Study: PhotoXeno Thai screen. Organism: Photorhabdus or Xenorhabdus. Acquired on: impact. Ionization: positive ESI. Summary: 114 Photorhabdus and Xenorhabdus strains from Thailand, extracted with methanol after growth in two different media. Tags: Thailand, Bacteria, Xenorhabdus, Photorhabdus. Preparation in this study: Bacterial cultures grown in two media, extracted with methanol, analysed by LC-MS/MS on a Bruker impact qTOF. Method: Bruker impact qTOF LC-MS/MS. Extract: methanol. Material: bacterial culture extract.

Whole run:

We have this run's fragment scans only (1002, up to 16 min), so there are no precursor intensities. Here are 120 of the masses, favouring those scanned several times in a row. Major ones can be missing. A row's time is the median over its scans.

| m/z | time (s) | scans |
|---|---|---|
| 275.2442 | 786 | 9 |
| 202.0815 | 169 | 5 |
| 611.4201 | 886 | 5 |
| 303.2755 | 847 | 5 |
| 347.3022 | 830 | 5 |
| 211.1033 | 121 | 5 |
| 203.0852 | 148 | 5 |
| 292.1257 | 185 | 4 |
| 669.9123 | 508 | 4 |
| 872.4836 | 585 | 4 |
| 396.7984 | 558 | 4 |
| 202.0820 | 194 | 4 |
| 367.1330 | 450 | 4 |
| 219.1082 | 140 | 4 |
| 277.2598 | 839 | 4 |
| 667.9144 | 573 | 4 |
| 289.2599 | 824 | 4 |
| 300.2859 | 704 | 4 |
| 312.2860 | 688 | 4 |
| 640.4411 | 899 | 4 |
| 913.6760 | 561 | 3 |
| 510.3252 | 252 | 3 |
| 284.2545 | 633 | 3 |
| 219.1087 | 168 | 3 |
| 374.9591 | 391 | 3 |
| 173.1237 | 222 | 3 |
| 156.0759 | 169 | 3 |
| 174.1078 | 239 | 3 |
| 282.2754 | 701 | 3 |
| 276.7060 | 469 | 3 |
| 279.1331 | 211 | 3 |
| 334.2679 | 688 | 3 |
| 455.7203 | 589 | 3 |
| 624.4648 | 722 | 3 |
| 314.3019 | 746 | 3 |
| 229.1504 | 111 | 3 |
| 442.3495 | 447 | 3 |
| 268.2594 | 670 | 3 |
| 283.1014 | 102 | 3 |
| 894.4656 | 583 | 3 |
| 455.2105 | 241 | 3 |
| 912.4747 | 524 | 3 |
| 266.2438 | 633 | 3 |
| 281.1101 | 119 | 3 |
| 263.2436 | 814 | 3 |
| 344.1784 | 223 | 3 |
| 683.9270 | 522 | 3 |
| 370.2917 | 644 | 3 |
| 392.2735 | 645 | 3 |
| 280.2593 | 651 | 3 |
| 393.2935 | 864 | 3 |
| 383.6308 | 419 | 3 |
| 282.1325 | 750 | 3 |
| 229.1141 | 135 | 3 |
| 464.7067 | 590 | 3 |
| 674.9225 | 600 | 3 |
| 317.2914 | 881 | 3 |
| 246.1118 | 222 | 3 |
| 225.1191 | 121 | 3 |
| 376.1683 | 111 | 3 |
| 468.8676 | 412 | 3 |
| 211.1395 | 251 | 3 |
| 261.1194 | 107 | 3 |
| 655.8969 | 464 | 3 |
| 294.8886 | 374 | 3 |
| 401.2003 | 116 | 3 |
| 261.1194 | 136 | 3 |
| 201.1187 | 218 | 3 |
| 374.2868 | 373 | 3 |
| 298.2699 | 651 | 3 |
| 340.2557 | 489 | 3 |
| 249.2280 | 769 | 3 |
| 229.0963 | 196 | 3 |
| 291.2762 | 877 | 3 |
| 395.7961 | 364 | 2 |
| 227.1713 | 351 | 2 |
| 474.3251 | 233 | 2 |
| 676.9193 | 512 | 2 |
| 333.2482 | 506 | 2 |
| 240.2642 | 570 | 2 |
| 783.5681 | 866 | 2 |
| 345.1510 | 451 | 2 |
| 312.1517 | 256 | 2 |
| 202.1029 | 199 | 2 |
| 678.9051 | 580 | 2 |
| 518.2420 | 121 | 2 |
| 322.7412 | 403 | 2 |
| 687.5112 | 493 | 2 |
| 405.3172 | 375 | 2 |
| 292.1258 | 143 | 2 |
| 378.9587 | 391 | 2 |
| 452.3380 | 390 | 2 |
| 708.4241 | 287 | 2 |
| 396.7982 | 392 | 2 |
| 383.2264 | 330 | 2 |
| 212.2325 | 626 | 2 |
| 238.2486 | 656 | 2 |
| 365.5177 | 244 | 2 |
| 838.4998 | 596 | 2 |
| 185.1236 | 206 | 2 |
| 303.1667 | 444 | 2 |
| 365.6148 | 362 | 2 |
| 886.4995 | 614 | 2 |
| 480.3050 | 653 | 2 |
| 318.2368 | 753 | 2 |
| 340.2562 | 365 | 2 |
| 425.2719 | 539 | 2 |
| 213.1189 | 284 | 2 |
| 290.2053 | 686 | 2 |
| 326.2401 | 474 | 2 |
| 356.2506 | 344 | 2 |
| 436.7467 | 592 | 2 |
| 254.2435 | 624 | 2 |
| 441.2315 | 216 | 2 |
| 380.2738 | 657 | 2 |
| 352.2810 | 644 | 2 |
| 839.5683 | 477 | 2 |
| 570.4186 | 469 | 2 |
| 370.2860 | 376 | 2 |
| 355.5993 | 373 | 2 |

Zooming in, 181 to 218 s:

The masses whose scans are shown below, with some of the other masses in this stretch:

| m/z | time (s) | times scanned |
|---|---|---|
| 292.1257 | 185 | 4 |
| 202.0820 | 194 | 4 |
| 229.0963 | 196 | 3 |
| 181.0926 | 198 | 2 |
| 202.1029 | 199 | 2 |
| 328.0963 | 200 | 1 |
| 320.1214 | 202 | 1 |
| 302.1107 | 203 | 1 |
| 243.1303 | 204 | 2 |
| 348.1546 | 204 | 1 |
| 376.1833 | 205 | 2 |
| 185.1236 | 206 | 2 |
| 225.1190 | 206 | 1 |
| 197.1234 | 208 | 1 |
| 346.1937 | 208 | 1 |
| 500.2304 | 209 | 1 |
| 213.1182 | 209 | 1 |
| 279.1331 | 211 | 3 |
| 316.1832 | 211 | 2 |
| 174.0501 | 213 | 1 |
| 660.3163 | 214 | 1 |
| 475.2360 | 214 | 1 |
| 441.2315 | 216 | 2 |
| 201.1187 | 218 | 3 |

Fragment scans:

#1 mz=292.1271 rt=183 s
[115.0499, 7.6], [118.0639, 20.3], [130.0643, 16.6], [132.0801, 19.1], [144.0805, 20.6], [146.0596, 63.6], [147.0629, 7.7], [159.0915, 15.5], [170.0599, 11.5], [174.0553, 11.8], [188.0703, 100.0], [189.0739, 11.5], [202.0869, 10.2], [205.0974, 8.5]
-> Tentatively NC(CO)C(=O)NC(Cc1c[nH]c2ccccc12)C(=O)O or a related isomer (C14H17N3O4, [M+H]+). (p = 0.66) Likely class: Carboxylic acids and derivatives.

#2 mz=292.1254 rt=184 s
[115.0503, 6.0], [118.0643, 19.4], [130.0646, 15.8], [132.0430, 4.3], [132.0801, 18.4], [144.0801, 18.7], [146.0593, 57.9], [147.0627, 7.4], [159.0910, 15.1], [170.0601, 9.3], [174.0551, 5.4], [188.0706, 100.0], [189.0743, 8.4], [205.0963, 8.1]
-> Tentatively NC(CO)C(=O)NC(Cc1c[nH]c2ccccc12)C(=O)O or a related isomer (C14H17N3O4, [M+H]+). (p = 0.66) Likely class: Carboxylic acids and derivatives.

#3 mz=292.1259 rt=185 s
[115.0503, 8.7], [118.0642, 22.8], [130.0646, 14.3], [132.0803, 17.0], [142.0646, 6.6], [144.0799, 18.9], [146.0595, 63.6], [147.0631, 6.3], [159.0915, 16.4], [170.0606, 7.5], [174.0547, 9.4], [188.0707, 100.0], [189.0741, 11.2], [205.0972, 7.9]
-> Tentatively NC(CO)C(=O)NC(Cc1c[nH]c2ccccc12)C(=O)O or a related isomer (C14H17N3O4, [M+H]+). (p = 0.66) Likely class: Carboxylic acids and derivatives.

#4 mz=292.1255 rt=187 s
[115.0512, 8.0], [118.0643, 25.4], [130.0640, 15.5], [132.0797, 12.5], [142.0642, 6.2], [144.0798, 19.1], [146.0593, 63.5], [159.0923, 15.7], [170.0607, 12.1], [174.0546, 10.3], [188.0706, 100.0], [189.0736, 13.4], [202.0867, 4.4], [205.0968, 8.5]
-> Tentatively NC(CO)C(=O)NC(Cc1c[nH]c2ccccc12)C(=O)O or a related isomer (C14H17N3O4, [M+H]+). (p = 0.66) Likely class: Carboxylic acids and derivatives.

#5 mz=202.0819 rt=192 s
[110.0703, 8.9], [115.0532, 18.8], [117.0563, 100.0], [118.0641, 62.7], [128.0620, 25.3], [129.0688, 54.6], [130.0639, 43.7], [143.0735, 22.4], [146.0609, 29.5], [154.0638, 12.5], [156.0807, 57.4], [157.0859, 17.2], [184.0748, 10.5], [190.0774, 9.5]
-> Ion C12H12NO2+, likely [M+H]+ of C12H11NO2; structure open. (p = 0.79)

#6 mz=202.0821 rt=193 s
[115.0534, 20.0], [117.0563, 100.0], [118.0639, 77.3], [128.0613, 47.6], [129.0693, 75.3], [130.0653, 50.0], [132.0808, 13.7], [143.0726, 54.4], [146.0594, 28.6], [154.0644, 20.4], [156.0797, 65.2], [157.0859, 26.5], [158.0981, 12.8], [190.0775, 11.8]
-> Ion C12H12NO2+, likely [M+H]+ of C12H11NO2; structure open. (p = 0.78)

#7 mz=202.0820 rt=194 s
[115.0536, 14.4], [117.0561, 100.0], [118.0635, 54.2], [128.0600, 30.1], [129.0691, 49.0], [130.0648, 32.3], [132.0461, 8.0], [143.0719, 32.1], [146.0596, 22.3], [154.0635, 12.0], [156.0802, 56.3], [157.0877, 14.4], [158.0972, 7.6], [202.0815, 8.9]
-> Ion C12H12NO2+, likely [M+H]+ of C12H11NO2; structure open. (p = 0.79)

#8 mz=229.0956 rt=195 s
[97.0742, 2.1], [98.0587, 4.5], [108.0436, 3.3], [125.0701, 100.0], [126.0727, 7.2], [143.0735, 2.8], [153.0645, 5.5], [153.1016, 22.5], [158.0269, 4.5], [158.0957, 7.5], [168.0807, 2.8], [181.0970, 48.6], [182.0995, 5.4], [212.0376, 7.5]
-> Tentatively cyclo(methionylpropyl), CSCCC1NC(=O)C2CCCN2C1=O or a related isomer (C10H16N2O2S, [M+H]+). (p = 0.56)

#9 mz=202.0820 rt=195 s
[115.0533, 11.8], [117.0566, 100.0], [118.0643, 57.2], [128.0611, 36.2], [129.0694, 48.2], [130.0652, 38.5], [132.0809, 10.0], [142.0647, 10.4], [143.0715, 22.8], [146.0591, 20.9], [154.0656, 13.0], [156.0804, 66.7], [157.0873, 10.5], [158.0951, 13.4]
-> Ion C12H12NO2+, likely [M+H]+ of C12H11NO2; structure open. (p = 0.79)

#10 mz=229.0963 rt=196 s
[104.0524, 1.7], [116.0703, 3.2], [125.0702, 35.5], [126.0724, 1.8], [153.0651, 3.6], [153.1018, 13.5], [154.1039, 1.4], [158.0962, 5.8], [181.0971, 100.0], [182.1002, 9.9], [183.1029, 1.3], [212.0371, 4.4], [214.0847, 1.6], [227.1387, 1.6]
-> Tentatively cyclo(methionylpropyl), CSCCC1NC(=O)C2CCCN2C1=O or a related isomer (C10H16N2O2S, [M+H]+). (p = 0.59)

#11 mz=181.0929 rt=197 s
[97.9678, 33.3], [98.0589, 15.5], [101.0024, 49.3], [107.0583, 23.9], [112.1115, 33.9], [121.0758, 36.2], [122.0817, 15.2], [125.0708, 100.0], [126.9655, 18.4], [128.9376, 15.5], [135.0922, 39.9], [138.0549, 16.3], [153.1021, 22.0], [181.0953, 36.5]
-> Fragments with one fitting formula: 112.1115 C7H14N+.

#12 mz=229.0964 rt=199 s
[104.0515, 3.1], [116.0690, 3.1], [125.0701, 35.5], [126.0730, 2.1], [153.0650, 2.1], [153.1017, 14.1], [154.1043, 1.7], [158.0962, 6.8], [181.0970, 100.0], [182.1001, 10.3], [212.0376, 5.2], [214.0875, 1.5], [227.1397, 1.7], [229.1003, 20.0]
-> Tentatively cyclo(methionylpropyl), CSCCC1NC(=O)C2CCCN2C1=O or a related isomer (C10H16N2O2S, [M+H]+). (p = 0.58)

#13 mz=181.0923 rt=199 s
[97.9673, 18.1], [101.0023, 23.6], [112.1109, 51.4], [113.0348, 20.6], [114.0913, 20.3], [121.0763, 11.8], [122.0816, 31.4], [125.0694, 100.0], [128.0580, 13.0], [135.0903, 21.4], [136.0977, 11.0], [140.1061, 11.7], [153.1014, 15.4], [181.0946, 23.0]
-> Fragments with one fitting formula: 112.1109 C7H14N+.

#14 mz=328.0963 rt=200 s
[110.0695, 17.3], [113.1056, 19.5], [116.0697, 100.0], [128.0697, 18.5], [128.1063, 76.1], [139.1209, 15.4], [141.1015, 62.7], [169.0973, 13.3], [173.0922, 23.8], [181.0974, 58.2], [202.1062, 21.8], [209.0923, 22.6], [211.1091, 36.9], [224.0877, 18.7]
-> Best ion formula, uncertain: C12H19NNaO8+. This ion alone may not settle the call. (p = 0.56)

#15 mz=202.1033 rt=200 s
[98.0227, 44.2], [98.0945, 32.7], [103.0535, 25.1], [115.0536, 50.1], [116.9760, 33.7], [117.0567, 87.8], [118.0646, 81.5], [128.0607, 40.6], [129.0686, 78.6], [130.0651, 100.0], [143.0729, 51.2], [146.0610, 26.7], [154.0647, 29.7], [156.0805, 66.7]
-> Fragments with one fitting formula: 98.0945 C6H12N+.

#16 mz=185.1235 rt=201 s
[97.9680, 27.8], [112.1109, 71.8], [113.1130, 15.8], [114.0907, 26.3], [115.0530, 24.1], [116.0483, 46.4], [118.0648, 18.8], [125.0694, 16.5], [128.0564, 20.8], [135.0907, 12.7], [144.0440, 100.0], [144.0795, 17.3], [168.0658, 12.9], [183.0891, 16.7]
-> Fragments with one fitting formula: 112.1109 C7H14N+.

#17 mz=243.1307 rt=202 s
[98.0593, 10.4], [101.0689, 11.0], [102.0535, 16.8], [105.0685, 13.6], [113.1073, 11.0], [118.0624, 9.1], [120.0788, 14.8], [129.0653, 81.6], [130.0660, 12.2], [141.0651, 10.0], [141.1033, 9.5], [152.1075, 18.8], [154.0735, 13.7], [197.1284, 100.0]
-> Ion C11H19N2O4+, likely [M+H]+ of C11H18N2O4; structure open. This scan alone may not settle the call. (p = 0.89)

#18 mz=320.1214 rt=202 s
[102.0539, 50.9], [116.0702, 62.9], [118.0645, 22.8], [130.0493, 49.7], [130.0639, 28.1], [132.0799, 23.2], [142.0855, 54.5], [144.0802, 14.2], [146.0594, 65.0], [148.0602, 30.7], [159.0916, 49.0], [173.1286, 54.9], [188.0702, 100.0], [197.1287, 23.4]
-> Best ion formula, uncertain: C15H18N3O5+. (p = 0.56)

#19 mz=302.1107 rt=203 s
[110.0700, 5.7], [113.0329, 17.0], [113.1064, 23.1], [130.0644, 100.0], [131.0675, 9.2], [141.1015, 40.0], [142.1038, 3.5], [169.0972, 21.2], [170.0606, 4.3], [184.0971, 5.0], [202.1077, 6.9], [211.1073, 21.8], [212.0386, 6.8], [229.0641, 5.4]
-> Fragments with one fitting formula: 113.1064 C6H13N2+. Ranked ion formulas (unconfirmed): C15H16N3O4+, score 0.61. If right, neutral C15H15N3O4, [M+H]+.

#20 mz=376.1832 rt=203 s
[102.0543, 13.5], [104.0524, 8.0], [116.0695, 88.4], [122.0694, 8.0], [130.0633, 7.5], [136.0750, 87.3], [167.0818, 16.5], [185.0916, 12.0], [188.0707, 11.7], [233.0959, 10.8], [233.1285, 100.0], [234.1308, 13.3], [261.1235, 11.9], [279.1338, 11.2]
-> Tentatively Pro-Tyr-Pro, O=C(NC(Cc1ccc(O)cc1)C(=O)N1CCCC1C(=O)O)C1CCCN1 or a related isomer (C19H25N3O5, [M+H]+). (p = 0.59)

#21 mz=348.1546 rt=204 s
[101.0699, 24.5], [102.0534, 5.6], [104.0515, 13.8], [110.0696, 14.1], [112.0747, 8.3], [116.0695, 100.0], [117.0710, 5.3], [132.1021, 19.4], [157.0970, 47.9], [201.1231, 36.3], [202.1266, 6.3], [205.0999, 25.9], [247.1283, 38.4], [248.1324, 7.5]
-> Ion C14H26N3O5S+, likely [M+H]+ of C14H25N3O5S; structure open. (p = 0.78).
Ranked candidates for C14H25N3O5S [M+H]+: 0.24 Thr-Met-Pro, CSCCC(NC(=O)C(N)C(C)O)C(=O)N1CCCC1C(=O)O; 0.76 none of these

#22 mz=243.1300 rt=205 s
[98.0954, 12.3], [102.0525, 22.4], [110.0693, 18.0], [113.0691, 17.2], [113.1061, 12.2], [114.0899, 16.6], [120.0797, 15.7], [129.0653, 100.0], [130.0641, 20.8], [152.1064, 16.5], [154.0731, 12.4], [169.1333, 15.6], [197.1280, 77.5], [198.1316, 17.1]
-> Mass differences fit C5H7NO3 to 114.0899. Best ion formula, uncertain: C11H19N2O4+. This scan alone may not settle the call. (p = 0.82).
Ranked candidates for C11H18N2O4 [M+H]+: 0.08 Pyroglutamylleucine, CC(C)CC(NC(=O)C1CCC(=O)N1)C(=O)O; 0.04 CC(C)CC1NC(=O)C(CCC(=O)O)NC1=O; 0.88 none of these

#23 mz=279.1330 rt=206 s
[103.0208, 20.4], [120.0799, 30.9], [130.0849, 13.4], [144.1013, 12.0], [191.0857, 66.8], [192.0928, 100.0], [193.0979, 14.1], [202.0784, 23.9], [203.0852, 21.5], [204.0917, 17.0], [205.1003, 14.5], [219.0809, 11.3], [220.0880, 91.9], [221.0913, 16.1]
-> No confident match or formula.

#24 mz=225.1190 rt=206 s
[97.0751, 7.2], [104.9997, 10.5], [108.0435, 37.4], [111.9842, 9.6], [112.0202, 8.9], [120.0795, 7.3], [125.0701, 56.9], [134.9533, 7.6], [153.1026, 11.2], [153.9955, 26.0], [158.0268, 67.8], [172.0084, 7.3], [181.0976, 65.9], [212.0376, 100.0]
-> Composition C11H17N2O3+; not identified further. This scan alone may not settle the call. Much of the strong signal is not assigned to this ion.

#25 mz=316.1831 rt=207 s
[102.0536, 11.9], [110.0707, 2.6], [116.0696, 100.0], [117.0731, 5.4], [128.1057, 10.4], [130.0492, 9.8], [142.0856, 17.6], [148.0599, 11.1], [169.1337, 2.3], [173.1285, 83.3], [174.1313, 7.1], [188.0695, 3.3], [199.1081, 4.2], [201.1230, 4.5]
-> Ion C14H26N3O5+, likely [M+H]+ of C14H25N3O5; structure open. (p = 1.00).
Ranked candidates for C14H25N3O5 [M+H]+: 0.13 Thr-Val-Pro, CC(C)C(NC(=O)C(N)C(C)O)C(=O)N1CCCC1C(=O)O; 0.08 Ser-Ile-Pro, CCC(C)C(NC(=O)C(N)CO)C(=O)N1CCCC1C(=O)O; 0.04 Ser-Leu-Pro, CC(C)CC(NC(=O)C(N)CO)C(=O)N1CCCC1C(=O)O; 0.75 none of these

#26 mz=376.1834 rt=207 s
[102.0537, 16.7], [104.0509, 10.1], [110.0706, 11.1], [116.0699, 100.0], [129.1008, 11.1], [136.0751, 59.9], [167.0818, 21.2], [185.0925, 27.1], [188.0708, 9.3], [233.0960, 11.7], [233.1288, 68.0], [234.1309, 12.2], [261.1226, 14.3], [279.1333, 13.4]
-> Tentatively Pro-Tyr-Pro, O=C(NC(Cc1ccc(O)cc1)C(=O)N1CCCC1C(=O)O)C1CCCN1 or a related isomer (C19H25N3O5, [M+H]+). (p = 0.57)

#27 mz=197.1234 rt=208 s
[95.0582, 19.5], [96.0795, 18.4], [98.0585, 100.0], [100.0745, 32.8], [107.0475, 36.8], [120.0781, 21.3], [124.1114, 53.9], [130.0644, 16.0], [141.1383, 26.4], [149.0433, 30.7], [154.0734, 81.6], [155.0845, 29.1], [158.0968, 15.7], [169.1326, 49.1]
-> Fragments with one fitting formula: 141.1383 C8H17N2+.

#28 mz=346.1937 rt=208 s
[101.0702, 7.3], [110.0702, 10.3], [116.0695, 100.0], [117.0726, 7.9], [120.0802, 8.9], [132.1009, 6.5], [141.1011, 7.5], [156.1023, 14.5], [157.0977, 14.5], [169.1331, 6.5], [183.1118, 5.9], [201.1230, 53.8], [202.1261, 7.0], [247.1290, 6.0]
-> Fragments with one fitting formula: 116.0695 C5H10NO2+, 101.0702 C4H9N2O+. Ranked ion formulas (unconfirmed): C15H28N3O6+, score 0.13.

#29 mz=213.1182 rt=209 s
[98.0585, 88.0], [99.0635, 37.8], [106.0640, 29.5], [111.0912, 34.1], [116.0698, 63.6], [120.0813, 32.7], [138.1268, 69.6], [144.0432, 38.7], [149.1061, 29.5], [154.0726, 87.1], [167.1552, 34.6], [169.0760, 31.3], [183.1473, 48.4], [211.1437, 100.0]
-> Fragments with one fitting formula: 116.0698 C5H10NO2+.

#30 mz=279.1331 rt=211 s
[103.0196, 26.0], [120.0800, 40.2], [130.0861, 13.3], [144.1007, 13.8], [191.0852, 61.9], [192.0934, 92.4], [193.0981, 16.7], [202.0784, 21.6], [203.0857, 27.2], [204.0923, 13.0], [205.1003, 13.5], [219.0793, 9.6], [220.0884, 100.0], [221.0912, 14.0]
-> Best ion formula, uncertain: C11H23N2O4S+. The call may need more than this one scan. (p = 0.53)

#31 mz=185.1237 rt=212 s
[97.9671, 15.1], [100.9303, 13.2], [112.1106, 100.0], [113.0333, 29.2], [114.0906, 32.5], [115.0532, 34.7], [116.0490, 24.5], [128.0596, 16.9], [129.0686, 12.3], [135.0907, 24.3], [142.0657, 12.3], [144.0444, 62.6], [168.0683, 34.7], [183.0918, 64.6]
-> Fragments with one fitting formula: 112.1106 C7H14N+.

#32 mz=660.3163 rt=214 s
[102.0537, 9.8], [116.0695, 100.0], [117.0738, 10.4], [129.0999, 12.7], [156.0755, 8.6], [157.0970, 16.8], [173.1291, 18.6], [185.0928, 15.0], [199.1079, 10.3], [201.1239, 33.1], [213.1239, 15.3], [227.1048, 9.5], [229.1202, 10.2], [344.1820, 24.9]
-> Ion C27H46N7O12+, likely [M+H]+ of C27H45N7O12; structure open. This scan alone may not settle the call. (p = 0.71)

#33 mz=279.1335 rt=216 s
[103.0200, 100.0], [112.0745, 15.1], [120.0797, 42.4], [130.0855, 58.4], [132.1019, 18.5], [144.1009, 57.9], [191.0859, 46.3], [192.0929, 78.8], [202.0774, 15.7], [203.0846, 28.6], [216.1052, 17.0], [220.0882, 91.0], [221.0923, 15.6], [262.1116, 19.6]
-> Ranked ion formulas (unconfirmed): C11H23N2O4S+, score 0.32.

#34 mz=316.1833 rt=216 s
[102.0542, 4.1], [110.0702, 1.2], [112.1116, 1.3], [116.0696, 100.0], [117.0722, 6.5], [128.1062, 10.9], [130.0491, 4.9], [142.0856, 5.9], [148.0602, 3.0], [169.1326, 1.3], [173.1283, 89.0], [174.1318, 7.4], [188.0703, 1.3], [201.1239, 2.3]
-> Ion C14H26N3O5+, likely [M+H]+ of C14H25N3O5; structure open. (p = 1.00). Likely class: Carboxylic acids and derivatives.
Ranked candidates for C14H25N3O5 [M+H]+: 0.13 Thr-Val-Pro, CC(C)C(NC(=O)C(N)C(C)O)C(=O)N1CCCC1C(=O)O; 0.08 Ser-Ile-Pro, CCC(C)C(NC(=O)C(N)CO)C(=O)N1CCCC1C(=O)O; 0.04 Ser-Leu-Pro, CC(C)CC(NC(=O)C(N)CO)C(=O)N1CCCC1C(=O)O; 0.75 none of these

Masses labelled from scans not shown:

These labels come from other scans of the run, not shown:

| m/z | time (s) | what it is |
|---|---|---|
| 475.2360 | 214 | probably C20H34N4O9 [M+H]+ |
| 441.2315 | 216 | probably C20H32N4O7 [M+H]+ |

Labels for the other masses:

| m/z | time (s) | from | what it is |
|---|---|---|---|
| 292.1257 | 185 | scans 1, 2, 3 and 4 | tentatively NC(CO)C(=O)NC(Cc1c[nH]c2ccccc12)C(=O)O or an isomer, C14H17N3O4 [M+H]+ |
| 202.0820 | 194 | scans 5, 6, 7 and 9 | probably C12H11NO2 [M+H]+ |
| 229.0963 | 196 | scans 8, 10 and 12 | tentatively cyclo(methionylpropyl) or an isomer, C10H16N2O2S [M+H]+ |
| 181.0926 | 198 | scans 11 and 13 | unassigned |
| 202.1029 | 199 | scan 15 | unassigned |
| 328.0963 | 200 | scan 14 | tentatively C12H19NNaO8+ |
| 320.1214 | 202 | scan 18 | tentatively C15H18N3O5+ |
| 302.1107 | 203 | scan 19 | unassigned |
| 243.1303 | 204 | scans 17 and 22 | probably C11H18N2O4 [M+H]+ |
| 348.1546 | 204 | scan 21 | probably C14H25N3O5S [M+H]+ |
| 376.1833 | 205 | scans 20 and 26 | tentatively Pro-Tyr-Pro or an isomer, C19H25N3O5 [M+H]+ |
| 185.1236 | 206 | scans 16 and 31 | unassigned |
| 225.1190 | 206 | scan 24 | probably C11H17N2O3+ (the spectrum may be mixed) |
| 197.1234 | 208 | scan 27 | unassigned |
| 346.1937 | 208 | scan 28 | unassigned |
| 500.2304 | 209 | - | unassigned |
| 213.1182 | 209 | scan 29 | unassigned |
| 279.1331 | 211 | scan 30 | tentatively C11H23N2O4S+ |
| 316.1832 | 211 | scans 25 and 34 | probably C14H25N3O5 [M+H]+ |
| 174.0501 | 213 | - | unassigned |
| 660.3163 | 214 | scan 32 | probably C27H45N7O12 [M+H]+ |
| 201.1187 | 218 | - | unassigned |